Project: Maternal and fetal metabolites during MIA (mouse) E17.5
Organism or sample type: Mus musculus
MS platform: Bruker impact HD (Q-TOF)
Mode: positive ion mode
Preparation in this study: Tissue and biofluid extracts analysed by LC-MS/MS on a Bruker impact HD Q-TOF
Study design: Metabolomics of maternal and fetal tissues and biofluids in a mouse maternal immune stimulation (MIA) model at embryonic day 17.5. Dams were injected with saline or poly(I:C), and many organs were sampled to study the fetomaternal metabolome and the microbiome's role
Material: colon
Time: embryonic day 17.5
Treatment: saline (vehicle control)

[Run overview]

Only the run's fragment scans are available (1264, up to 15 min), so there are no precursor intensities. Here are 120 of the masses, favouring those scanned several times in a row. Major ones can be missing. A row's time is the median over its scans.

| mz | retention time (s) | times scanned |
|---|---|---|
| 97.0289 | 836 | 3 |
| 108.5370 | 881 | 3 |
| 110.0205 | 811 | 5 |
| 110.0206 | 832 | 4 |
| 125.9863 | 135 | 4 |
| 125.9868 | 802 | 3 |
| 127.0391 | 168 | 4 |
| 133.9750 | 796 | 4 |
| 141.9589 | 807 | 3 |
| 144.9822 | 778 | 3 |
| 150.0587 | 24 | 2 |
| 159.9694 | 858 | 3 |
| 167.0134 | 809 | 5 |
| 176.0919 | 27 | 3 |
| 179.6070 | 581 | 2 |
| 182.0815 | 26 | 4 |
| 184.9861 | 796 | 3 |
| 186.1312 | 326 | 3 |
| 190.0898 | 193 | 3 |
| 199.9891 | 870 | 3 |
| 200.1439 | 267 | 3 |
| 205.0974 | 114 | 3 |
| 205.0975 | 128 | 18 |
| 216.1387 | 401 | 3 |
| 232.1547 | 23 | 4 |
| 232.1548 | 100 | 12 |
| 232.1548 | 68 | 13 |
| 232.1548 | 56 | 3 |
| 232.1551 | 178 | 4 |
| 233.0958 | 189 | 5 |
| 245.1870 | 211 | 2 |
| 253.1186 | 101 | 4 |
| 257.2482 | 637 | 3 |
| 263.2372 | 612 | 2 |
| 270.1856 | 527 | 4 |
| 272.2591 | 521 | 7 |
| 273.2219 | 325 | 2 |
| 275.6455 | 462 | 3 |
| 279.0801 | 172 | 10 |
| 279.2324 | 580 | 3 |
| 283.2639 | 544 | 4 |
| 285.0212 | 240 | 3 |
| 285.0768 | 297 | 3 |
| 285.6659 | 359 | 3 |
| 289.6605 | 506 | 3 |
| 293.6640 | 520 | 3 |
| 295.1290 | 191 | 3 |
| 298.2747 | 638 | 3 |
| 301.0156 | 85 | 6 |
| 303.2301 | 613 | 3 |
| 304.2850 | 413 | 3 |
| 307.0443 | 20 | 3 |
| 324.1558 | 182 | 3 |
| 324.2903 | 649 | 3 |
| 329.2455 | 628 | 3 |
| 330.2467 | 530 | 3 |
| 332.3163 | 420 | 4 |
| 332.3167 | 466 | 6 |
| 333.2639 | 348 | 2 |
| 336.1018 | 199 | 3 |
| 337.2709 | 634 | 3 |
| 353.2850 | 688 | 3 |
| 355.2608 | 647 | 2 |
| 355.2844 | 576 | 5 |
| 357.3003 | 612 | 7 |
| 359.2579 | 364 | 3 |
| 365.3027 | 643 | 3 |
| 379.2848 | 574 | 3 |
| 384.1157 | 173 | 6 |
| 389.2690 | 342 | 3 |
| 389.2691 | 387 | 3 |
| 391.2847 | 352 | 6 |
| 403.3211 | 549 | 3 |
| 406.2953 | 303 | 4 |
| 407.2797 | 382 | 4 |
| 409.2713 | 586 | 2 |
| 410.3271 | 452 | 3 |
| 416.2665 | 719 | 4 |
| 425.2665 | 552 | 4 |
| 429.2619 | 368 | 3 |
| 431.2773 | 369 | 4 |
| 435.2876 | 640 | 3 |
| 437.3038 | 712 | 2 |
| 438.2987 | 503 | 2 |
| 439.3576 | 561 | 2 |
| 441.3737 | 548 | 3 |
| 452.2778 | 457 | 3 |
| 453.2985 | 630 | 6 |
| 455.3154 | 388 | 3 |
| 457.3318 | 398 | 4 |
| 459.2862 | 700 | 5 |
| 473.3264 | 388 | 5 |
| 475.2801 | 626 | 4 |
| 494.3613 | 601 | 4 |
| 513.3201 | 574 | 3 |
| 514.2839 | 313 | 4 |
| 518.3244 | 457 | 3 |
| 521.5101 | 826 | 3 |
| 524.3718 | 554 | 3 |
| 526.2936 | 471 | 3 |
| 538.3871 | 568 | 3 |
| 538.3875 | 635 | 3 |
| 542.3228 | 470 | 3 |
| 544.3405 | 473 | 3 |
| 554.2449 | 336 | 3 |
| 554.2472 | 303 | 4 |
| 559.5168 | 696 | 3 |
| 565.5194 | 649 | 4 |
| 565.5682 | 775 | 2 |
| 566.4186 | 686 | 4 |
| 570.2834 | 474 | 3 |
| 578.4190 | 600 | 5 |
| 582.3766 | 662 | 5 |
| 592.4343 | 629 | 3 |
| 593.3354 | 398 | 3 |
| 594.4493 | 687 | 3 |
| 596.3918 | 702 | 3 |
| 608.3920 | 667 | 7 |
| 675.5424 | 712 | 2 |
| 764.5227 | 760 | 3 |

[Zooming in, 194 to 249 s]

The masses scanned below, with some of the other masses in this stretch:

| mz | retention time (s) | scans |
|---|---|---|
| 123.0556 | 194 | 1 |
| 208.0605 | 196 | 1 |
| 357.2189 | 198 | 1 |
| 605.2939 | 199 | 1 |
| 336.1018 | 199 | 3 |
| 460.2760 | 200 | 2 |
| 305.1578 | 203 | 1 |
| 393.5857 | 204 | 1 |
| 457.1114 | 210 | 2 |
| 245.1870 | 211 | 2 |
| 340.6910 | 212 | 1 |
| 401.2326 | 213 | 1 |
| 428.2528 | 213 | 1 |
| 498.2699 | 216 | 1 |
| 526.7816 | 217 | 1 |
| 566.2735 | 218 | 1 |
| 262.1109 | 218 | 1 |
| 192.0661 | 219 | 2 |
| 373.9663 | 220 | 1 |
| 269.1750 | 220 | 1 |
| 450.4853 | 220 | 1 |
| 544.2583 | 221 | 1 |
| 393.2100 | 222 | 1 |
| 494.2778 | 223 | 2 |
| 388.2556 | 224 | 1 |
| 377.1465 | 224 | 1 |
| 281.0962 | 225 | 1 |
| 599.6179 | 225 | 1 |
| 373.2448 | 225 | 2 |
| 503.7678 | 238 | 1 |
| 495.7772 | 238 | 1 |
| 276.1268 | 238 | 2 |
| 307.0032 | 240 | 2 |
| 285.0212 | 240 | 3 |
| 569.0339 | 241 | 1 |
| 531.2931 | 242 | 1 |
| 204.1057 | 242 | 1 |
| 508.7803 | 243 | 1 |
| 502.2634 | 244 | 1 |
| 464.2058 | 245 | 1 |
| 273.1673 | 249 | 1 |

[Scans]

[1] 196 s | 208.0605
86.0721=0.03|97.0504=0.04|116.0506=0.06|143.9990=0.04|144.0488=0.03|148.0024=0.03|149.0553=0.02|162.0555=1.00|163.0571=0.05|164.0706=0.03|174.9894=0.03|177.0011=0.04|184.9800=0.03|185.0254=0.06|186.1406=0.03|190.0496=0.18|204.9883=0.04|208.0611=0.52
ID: Ion C10H10NO4+, likely [M+H]+ of C10H9NO4; structure open. This scan alone may not settle the call. (p = 0.92).
Assigned peaks:
- 116.0506 C8H6N+ loss of C2H4O4
- 162.0555 C9H8NO2+ loss of CH2O2
- 190.0496 C10H8NO3+ loss of H2O
- 208.0611 C10H10NO4+ precursor

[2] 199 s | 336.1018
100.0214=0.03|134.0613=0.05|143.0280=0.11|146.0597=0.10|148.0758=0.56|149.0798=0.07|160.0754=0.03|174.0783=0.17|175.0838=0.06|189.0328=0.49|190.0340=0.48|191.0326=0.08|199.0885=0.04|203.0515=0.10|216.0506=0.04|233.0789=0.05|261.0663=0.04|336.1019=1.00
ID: Ion C15H18N3O4S+, likely [M+H]+ of C15H17N3O4S; structure open. (p = 0.92). Likely class: Carboxylic acids and derivatives.
Assigned peaks:
- 100.0214 C4H6NS+
- 134.0613 C8H8NO+
- 143.0280 C5H7N2OS+
- 146.0597 C9H8NO+
- 148.0758 C9H10NO+
- 160.0754 C10H10NO+
- 174.0783 C10H10N2O+•
- 189.0328 C6H9N2O3S+
- 191.0326 C8H5N3O3+•
- 203.0515 C10H9N3S+•
- 336.1019 C15H18N3O4S+ precursor
Possible structures for C15H17N3O4S [M+H]+ (probability):
- O=C(O)CNC(=O)C1CSC(Cc2c[nH]c3ccc(O)cc23)N1 (in silico): 23%
- other: 77%

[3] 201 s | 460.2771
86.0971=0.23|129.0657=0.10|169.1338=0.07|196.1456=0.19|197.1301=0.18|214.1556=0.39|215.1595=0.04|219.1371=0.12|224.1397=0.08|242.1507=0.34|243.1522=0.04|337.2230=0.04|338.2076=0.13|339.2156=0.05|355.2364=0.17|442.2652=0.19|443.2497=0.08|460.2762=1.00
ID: Ion C20H38N5O7+, likely [M+H]+ of C20H37N5O7; structure open. (p = 0.98).
Assigned peaks:
- 86.0971 C5H12N+
- 129.0657 C5H9N2O2+
- 169.1338 C9H17N2O+
- 196.1456 C10H18N3O+
- 214.1556 C10H20N3O2+
- 219.1371 C12H17N3O+•
- 224.1397 C11H18N3O2+
- 242.1507 C11H20N3O3+
- 337.2230 C16H33O7+
- 338.2076 C17H28N3O4+
- 339.2156 C17H29N3O4+•
- 443.2497 C20H35N4O7+ loss of NH3
- 460.2762 C20H38N5O7+ precursor

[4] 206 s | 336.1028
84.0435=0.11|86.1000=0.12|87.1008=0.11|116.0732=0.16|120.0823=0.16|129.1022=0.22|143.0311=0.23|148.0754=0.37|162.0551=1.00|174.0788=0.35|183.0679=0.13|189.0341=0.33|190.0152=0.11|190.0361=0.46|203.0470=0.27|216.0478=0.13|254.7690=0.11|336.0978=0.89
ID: By mass alone: 129.1022 C6H13N2O+. No formula scored well. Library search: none.

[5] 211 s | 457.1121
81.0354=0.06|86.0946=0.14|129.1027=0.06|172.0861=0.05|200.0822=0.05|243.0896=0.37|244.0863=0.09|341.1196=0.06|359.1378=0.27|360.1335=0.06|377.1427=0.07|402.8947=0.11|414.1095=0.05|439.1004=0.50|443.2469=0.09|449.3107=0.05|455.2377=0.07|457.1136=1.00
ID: Ion formula C17H22N4O9P+; adduct and structure open.

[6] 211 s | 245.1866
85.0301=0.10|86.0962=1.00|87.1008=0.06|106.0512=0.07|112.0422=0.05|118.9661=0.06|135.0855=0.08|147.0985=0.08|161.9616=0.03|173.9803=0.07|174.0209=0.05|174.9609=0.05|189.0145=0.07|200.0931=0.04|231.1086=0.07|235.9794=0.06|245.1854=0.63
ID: Ion C12H25N2O3+, likely [M+H]+ of C12H24N2O3; structure open. This scan alone may not settle the call. (p = 0.70).
Assigned peaks:
- 86.0962 C5H12N+
- 245.1854 C12H25N2O3+ precursor
Possible structures for C12H24N2O3 [M+H]+ (probability):
- Leucylleucine, CC(C)CC(N)C(=O)NC(CC(C)C)C(=O)O: 13%
- other: 87%

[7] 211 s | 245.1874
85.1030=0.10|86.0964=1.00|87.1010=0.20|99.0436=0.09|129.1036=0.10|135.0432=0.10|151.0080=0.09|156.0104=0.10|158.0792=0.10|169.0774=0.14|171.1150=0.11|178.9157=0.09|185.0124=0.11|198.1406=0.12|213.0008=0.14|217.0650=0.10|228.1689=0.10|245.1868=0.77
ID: Best ion formula, uncertain: C12H25N2O3+. This scan alone may not settle the call.

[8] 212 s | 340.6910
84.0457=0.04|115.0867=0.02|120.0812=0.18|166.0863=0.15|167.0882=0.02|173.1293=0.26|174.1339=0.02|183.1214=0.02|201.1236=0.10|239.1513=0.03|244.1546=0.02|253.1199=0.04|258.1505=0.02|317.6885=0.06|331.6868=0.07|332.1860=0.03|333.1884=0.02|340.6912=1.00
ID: By mass alone: 120.0812 C8H10N+, 115.0867 C5H11N2O+. Often a marker: 120.0812 (phenylalanine immonium); isomers are possible. No formula scored well. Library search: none.

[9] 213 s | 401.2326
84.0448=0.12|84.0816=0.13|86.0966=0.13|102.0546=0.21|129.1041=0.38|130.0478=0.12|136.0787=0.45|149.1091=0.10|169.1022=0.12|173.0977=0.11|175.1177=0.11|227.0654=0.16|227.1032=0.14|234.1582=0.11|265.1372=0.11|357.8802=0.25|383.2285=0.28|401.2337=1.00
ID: By mass alone: 169.1022 C13H13+, 86.0966 C5H12N+, 84.0448 C4H6NO+. Often a marker: 86.0966 (leucine or isoleucine immonium), 84.0448 (glutamate or glutamine fragment); isomers are possible. No formula scored well. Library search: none.

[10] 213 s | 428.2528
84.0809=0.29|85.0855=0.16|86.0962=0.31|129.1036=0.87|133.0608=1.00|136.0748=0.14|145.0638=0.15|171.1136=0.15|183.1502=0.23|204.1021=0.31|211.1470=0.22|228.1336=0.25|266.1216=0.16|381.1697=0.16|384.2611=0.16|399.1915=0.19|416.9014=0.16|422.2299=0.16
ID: By mass alone: 171.1136 C8H15N2O2+, 86.0962 C5H12N+, 84.0809 C5H10N+. Often a marker: 86.0962 (leucine or isoleucine immonium), 84.0809 (lysine or pipecolate immonium); isomers are possible. No formula scored well. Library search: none.

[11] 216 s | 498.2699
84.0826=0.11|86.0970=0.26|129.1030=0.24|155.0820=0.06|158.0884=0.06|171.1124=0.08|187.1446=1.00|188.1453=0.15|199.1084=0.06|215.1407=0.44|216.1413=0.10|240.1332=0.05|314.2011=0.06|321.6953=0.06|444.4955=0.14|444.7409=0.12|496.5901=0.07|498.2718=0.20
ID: By mass alone: 155.0820 C7H11N2O2+, 129.1030 C6H13N2O+, 86.0970 C5H12N+. Often a marker: 86.0970 (leucine or isoleucine immonium); isomers are possible. No formula scored well. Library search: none.

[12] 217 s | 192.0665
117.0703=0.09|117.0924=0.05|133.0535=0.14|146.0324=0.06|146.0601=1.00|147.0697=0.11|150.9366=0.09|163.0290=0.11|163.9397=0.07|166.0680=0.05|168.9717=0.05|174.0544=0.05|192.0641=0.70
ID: Neutral losses: CH2O2 to 146.0601. By mass alone: 117.0703 C9H9+. No formula scored well. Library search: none.

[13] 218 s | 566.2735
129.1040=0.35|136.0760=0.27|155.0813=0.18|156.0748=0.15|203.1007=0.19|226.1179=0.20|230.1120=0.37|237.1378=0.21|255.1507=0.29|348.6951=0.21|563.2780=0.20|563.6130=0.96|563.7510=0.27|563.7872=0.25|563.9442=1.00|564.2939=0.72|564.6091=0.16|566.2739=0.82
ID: By mass alone: 136.0760 C8H10NO+. Often a marker: 136.0760 (tyrosine immonium); isomers are possible. No formula scored well. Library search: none.

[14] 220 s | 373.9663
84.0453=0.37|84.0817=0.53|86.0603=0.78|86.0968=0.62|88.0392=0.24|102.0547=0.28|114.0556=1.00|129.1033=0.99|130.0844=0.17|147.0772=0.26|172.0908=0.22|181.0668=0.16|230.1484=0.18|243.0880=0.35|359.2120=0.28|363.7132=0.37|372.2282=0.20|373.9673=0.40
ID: By mass alone: 147.0772 C5H11N2O3+, 114.0556 C5H8NO2+, 102.0547 C4H8NO2+, 88.0392 C3H6NO2+, 86.0968 C5H12N+, 86.0603 C4H8NO+. Often a marker: 86.0968 (leucine or isoleucine immonium); isomers are possible. No formula scored well. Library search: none.

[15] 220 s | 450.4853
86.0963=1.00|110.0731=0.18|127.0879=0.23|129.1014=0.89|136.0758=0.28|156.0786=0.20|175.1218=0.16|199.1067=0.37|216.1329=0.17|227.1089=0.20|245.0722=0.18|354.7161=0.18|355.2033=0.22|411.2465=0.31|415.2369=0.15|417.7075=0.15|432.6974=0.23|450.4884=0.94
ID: By mass alone: 136.0758 C8H10NO+, 86.0963 C5H12N+. Often a marker: 136.0758 (tyrosine immonium), 86.0963 (leucine or isoleucine immonium); isomers are possible. No formula scored well. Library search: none.

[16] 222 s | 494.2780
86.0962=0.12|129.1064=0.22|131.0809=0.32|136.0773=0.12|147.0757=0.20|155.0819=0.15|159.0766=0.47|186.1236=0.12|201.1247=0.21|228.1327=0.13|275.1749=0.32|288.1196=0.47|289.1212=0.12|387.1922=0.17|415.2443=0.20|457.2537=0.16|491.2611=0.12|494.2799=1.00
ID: By mass alone: 159.0766 C6H11N2O3+, 155.0819 C7H11N2O2+, 86.0962 C5H12N+. Often a marker: 86.0962 (leucine or isoleucine immonium); isomers are possible. No formula scored well. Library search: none.

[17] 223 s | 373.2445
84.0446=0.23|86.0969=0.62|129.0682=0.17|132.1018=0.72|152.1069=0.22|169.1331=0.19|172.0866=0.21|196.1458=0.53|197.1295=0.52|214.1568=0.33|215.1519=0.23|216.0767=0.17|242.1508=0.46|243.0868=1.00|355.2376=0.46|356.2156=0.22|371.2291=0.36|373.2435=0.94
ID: Best ion formula, uncertain: C17H33N4O5+. (p = 0.80).
Assigned peaks:
- 84.0446 C4H6NO+
- 86.0969 C5H12N+
- 132.1018 C6H14NO2+
- 152.1069 C9H14NO+
- 169.1331 C9H17N2O+
- 172.0866 C10H10N3+
- 196.1458 C10H18N3O+
- 197.1295 C10H17N2O2+
- 242.1508 C11H20N3O3+
- 373.2435 C17H33N4O5+ precursor
Possible structures for C17H32N4O5 [M+H]+ (probability):
- Gln-Ile-Leu, CCC(C)C(NC(=O)C(N)CCC(N)=O)C(=O)NC(CC(C)C)C(=O)O: 15%
- Leu-Gln-Leu, CC(C)CC(N)C(=O)NC(CCC(N)=O)C(=O)NC(CC(C)C)C(=O)O: 8%
- Gln-Ile-Ile, CCC(C)C(NC(=O)C(NC(=O)C(N)CCC(N)=O)C(C)CC)C(=O)O: 7%
- Leu-Gln-Ile, CCC(C)C(NC(=O)C(CCC(N)=O)NC(=O)C(N)CC(C)C)C(=O)O: 4%
- other: 66%

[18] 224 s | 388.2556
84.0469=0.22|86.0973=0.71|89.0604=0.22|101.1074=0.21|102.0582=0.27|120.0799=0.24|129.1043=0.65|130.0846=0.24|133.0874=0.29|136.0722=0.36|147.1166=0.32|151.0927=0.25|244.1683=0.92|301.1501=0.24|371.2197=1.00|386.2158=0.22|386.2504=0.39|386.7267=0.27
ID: By mass alone: 101.1074 C5H13N2+, 89.0604 C4H9O2+. Often a marker: 89.0604 (polyethylene glycol unit); isomers are possible. No formula scored well. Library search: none.

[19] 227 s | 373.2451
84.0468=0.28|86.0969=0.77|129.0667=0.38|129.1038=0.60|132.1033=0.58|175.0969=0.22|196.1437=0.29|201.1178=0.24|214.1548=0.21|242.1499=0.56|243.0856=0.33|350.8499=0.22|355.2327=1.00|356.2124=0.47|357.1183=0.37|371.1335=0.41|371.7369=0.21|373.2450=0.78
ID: Best ion formula, uncertain: C17H33N4O5+.

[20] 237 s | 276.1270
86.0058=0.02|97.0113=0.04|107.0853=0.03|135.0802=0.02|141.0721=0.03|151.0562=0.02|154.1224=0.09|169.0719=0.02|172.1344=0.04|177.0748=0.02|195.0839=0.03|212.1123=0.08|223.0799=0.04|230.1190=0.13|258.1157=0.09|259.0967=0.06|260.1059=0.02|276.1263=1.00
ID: Ion formula C12H22NO4S+; adduct and structure open.

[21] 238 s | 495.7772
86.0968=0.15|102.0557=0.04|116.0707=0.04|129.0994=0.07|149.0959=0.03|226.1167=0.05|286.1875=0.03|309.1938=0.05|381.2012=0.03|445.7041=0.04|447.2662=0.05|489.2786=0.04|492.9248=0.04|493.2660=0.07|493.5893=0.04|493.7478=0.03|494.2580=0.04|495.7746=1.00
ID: By mass alone: 116.0707 C5H10NO2+, 102.0557 C4H8NO2+, 86.0968 C5H12N+. Often a marker: 86.0968 (leucine or isoleucine immonium); isomers are possible. No formula scored well. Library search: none.

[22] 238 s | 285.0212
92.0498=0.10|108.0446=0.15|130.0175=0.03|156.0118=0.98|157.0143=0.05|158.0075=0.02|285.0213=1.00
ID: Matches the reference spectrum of Sulfachloropyridazine. Formula C10H9ClN4O2S, ion [M+H]+, structure Nc1ccc(S(=O)(=O)Nc2ccc(Cl)nn2)cc1. Ambiguous: Sulfaclozine (Nc1ccc(S(=O)(=O)Nc2cncc(Cl)n2)cc1) fits too.
Assigned peaks:
- 92.0498 C6H6N+
- 108.0446 C6H6NO+
- 130.0175 C4H5ClN3+
- 156.0118 C6H6NO2S+
- 285.0213 C10H10ClN4O2S+ precursor

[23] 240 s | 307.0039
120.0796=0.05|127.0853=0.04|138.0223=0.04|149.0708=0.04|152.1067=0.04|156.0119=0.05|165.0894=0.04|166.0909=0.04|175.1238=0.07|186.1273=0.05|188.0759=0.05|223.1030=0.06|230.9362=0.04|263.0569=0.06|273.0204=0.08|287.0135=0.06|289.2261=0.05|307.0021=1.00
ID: Elutes with scan 22, and together they fit one molecule, C10H9ClN4O2S, as [M+H]+ there and [M+Na]+ here. So this ion is probably C10H9ClN4NaO2S+.

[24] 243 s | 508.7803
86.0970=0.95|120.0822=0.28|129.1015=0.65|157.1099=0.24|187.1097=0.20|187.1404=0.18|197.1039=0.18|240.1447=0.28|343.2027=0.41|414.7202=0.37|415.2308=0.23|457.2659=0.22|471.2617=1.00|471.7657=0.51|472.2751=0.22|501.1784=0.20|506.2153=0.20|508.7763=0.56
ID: By mass alone: 86.0970 C5H12N+. Often a marker: 86.0970 (leucine or isoleucine immonium); isomers are possible. No formula scored well. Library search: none.

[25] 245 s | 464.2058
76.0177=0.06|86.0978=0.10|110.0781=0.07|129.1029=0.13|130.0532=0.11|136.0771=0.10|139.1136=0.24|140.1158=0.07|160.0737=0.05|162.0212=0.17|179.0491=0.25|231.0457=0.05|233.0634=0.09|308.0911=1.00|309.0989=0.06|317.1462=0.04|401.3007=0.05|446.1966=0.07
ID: [M+H]+ of C19H33N3O8S; probably 4-hydroxynonenal glutathione, CCCCCC(O)C(CC=O)SCC(NC(=O)CCC(N)C(=O)O)C(=O)NCC(=O)O or a near isomer. (p = 0.79). Likely class: Carboxylic acids and derivatives.
Assigned peaks:
- 129.1029 C6H13N2O+
- 130.0532 C8H6N2+•
- 233.0634 C13H13O2S+
- 308.0911 C10H18N3O6S+
- 446.1966 C19H32N3O7S+ loss of H2O

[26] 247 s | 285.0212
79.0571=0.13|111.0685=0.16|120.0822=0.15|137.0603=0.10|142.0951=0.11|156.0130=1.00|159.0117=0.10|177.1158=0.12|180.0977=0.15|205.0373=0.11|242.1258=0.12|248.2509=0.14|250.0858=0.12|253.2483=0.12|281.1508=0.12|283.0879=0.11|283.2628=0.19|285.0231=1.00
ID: Best ion formula, uncertain: C10H10ClN4O2S+.

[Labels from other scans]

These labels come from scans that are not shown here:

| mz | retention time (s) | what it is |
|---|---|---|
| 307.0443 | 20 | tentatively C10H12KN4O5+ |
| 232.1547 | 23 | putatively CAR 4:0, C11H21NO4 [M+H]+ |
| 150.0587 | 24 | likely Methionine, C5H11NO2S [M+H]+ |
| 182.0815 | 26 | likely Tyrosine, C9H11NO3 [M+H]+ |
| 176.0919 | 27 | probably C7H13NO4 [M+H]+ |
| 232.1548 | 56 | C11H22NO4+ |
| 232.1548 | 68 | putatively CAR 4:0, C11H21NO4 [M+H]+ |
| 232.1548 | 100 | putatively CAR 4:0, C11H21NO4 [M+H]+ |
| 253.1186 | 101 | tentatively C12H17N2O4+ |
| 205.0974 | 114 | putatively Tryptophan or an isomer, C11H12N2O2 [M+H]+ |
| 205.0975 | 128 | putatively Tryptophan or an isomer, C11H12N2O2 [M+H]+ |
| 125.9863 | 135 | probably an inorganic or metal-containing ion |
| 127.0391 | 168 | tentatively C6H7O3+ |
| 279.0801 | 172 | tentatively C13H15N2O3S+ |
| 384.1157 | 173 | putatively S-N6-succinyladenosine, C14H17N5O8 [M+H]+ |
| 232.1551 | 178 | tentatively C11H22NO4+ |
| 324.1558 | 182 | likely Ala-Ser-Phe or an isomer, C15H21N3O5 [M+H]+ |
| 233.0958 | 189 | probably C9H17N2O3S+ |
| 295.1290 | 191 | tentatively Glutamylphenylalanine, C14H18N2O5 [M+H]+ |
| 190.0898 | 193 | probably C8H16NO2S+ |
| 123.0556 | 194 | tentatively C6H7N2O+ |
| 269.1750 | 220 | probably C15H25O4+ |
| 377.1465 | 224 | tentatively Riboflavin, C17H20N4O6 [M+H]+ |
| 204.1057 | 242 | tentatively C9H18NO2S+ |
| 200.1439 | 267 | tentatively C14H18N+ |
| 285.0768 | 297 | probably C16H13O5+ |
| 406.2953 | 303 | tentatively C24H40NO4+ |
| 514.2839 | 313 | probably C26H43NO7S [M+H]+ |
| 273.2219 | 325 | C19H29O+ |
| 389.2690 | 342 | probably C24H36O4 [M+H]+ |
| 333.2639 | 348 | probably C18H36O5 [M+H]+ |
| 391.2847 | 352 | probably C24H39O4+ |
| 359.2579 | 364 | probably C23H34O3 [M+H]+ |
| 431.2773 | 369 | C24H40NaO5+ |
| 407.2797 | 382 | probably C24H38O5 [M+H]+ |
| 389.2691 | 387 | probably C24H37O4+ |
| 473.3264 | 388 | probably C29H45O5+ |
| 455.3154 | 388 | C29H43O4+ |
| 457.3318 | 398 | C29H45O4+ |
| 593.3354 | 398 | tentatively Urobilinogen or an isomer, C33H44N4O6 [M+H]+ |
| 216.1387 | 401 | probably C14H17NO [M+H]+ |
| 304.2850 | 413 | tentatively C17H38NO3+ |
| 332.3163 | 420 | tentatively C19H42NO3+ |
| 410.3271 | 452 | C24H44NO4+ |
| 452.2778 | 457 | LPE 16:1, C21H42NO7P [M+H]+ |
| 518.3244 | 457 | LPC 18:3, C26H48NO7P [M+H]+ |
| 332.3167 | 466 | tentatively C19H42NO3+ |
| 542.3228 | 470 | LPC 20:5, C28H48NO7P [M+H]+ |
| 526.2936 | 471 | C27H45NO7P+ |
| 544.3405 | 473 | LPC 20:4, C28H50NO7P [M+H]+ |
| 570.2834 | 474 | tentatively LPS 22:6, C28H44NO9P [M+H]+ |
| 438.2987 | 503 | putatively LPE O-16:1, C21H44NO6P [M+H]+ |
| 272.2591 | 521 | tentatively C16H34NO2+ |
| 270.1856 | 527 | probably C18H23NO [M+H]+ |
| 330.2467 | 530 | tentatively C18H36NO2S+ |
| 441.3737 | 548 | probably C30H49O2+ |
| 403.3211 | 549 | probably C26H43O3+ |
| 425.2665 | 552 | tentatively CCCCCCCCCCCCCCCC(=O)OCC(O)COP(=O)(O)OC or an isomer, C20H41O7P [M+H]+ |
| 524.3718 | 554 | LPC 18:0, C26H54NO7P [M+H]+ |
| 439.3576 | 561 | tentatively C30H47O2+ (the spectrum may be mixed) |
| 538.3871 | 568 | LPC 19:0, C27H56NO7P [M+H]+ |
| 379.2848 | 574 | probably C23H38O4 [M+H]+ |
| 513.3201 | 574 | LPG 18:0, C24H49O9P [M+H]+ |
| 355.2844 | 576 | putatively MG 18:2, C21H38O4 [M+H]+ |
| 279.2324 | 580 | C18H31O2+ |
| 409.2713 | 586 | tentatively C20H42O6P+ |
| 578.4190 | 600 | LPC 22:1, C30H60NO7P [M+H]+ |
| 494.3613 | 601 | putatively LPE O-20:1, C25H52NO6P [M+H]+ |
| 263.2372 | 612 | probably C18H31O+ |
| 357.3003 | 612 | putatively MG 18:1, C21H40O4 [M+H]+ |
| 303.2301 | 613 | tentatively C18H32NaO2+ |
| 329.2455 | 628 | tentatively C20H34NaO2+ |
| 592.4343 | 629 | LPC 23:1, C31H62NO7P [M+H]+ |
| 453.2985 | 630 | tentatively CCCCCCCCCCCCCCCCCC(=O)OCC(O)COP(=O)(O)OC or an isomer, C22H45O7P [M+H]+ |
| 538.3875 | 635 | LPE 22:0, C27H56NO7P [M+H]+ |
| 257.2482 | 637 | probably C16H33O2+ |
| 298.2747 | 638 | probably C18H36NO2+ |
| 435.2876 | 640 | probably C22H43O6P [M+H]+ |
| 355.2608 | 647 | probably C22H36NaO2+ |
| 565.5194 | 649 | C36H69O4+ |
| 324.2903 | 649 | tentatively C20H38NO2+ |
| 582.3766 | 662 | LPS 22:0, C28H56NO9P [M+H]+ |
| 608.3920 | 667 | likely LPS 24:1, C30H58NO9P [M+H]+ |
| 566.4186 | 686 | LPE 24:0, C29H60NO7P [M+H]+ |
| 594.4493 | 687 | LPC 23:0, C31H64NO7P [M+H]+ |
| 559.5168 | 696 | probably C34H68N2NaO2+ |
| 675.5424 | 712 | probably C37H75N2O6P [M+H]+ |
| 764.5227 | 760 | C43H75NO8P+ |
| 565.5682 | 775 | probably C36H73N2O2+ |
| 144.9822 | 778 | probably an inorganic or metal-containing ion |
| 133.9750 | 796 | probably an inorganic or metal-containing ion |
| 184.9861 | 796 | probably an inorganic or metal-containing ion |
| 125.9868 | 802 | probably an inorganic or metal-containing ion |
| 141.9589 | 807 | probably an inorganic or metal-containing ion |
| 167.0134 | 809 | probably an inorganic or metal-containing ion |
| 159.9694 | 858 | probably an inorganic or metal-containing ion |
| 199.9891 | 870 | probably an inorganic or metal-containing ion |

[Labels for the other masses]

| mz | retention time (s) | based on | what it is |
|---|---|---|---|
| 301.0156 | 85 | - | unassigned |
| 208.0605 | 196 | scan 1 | probably C10H9NO4 [M+H]+ |
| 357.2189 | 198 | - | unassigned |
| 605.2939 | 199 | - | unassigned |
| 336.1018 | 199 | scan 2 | probably C15H17N3O4S [M+H]+ |
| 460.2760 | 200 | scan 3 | probably C20H37N5O7 [M+H]+ |
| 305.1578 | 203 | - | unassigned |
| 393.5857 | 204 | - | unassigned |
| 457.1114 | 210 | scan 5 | probably C17H22N4O9P+ |
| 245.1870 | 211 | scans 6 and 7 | probably C12H24N2O3 [M+H]+ |
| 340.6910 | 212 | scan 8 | unassigned |
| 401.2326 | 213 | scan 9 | unassigned |
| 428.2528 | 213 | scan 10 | unassigned |
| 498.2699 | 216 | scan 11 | unassigned |
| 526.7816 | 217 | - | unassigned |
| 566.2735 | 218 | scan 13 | unassigned |
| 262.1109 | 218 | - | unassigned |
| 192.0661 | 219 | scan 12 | unassigned |
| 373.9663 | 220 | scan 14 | unassigned |
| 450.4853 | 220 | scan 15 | unassigned |
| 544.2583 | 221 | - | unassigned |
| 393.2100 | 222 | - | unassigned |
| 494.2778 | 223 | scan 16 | unassigned |
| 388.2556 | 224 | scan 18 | unassigned |
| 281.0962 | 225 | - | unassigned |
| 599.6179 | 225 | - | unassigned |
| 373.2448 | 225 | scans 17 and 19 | tentatively C17H33N4O5+ |
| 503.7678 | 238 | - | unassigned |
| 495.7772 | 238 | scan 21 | unassigned |
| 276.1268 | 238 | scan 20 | probably C12H22NO4S+ |
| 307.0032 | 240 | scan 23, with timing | probably [M+Na]+ of the molecule that gives 285.0212 (putatively Sulfachloropyridazine or an isomer), often an added standard |
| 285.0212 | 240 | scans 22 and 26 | putatively Sulfachloropyridazine or an isomer, C10H9ClN4O2S [M+H]+, often an added standard |
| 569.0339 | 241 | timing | probably [2M+H]+ of the molecule that gives 285.0212 (putatively Sulfachloropyridazine or an isomer), often an added standard |
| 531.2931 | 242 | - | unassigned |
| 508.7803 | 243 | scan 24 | unassigned |
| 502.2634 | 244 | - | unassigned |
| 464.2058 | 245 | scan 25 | likely 4-hydroxynonenal glutathione or an isomer, C19H33N3O8S [M+H]+ |
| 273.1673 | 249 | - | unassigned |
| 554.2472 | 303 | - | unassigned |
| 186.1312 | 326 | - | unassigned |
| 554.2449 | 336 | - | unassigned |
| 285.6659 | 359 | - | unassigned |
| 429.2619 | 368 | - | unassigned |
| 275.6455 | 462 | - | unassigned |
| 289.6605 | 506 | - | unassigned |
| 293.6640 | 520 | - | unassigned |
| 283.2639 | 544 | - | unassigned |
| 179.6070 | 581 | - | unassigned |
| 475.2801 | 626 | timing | probably [M+Na]+ of the molecule that gives 453.2985 (tentatively CCCCCCCCCCCCCCCCCC(=O)OCC(O)COP(=O)(O)OC or an isomer) |
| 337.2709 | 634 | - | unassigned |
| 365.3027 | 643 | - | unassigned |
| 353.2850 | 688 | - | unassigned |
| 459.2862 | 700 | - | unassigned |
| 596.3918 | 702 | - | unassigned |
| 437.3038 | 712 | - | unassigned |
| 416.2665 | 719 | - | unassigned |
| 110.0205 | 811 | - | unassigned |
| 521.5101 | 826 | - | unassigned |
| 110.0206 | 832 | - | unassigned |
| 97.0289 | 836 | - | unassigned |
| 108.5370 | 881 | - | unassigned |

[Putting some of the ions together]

- At 240 s, 3 masses probably come from one molecule, putatively Sulfachloropyridazine or an isomer (C10H9ClN4O2S), often an added standard: 285.0212 [M+H]+, 307.0032 [M+Na]+ and 569.0339 [2M+H]+.
- At 630 s, 2 masses probably come from one molecule, tentatively CCCCCCCCCCCCCCCCCC(=O)OCC(O)COP(=O)(O)OC or an isomer (C22H45O7P): 453.2985 [M+H]+ and 475.2801 [M+Na]+.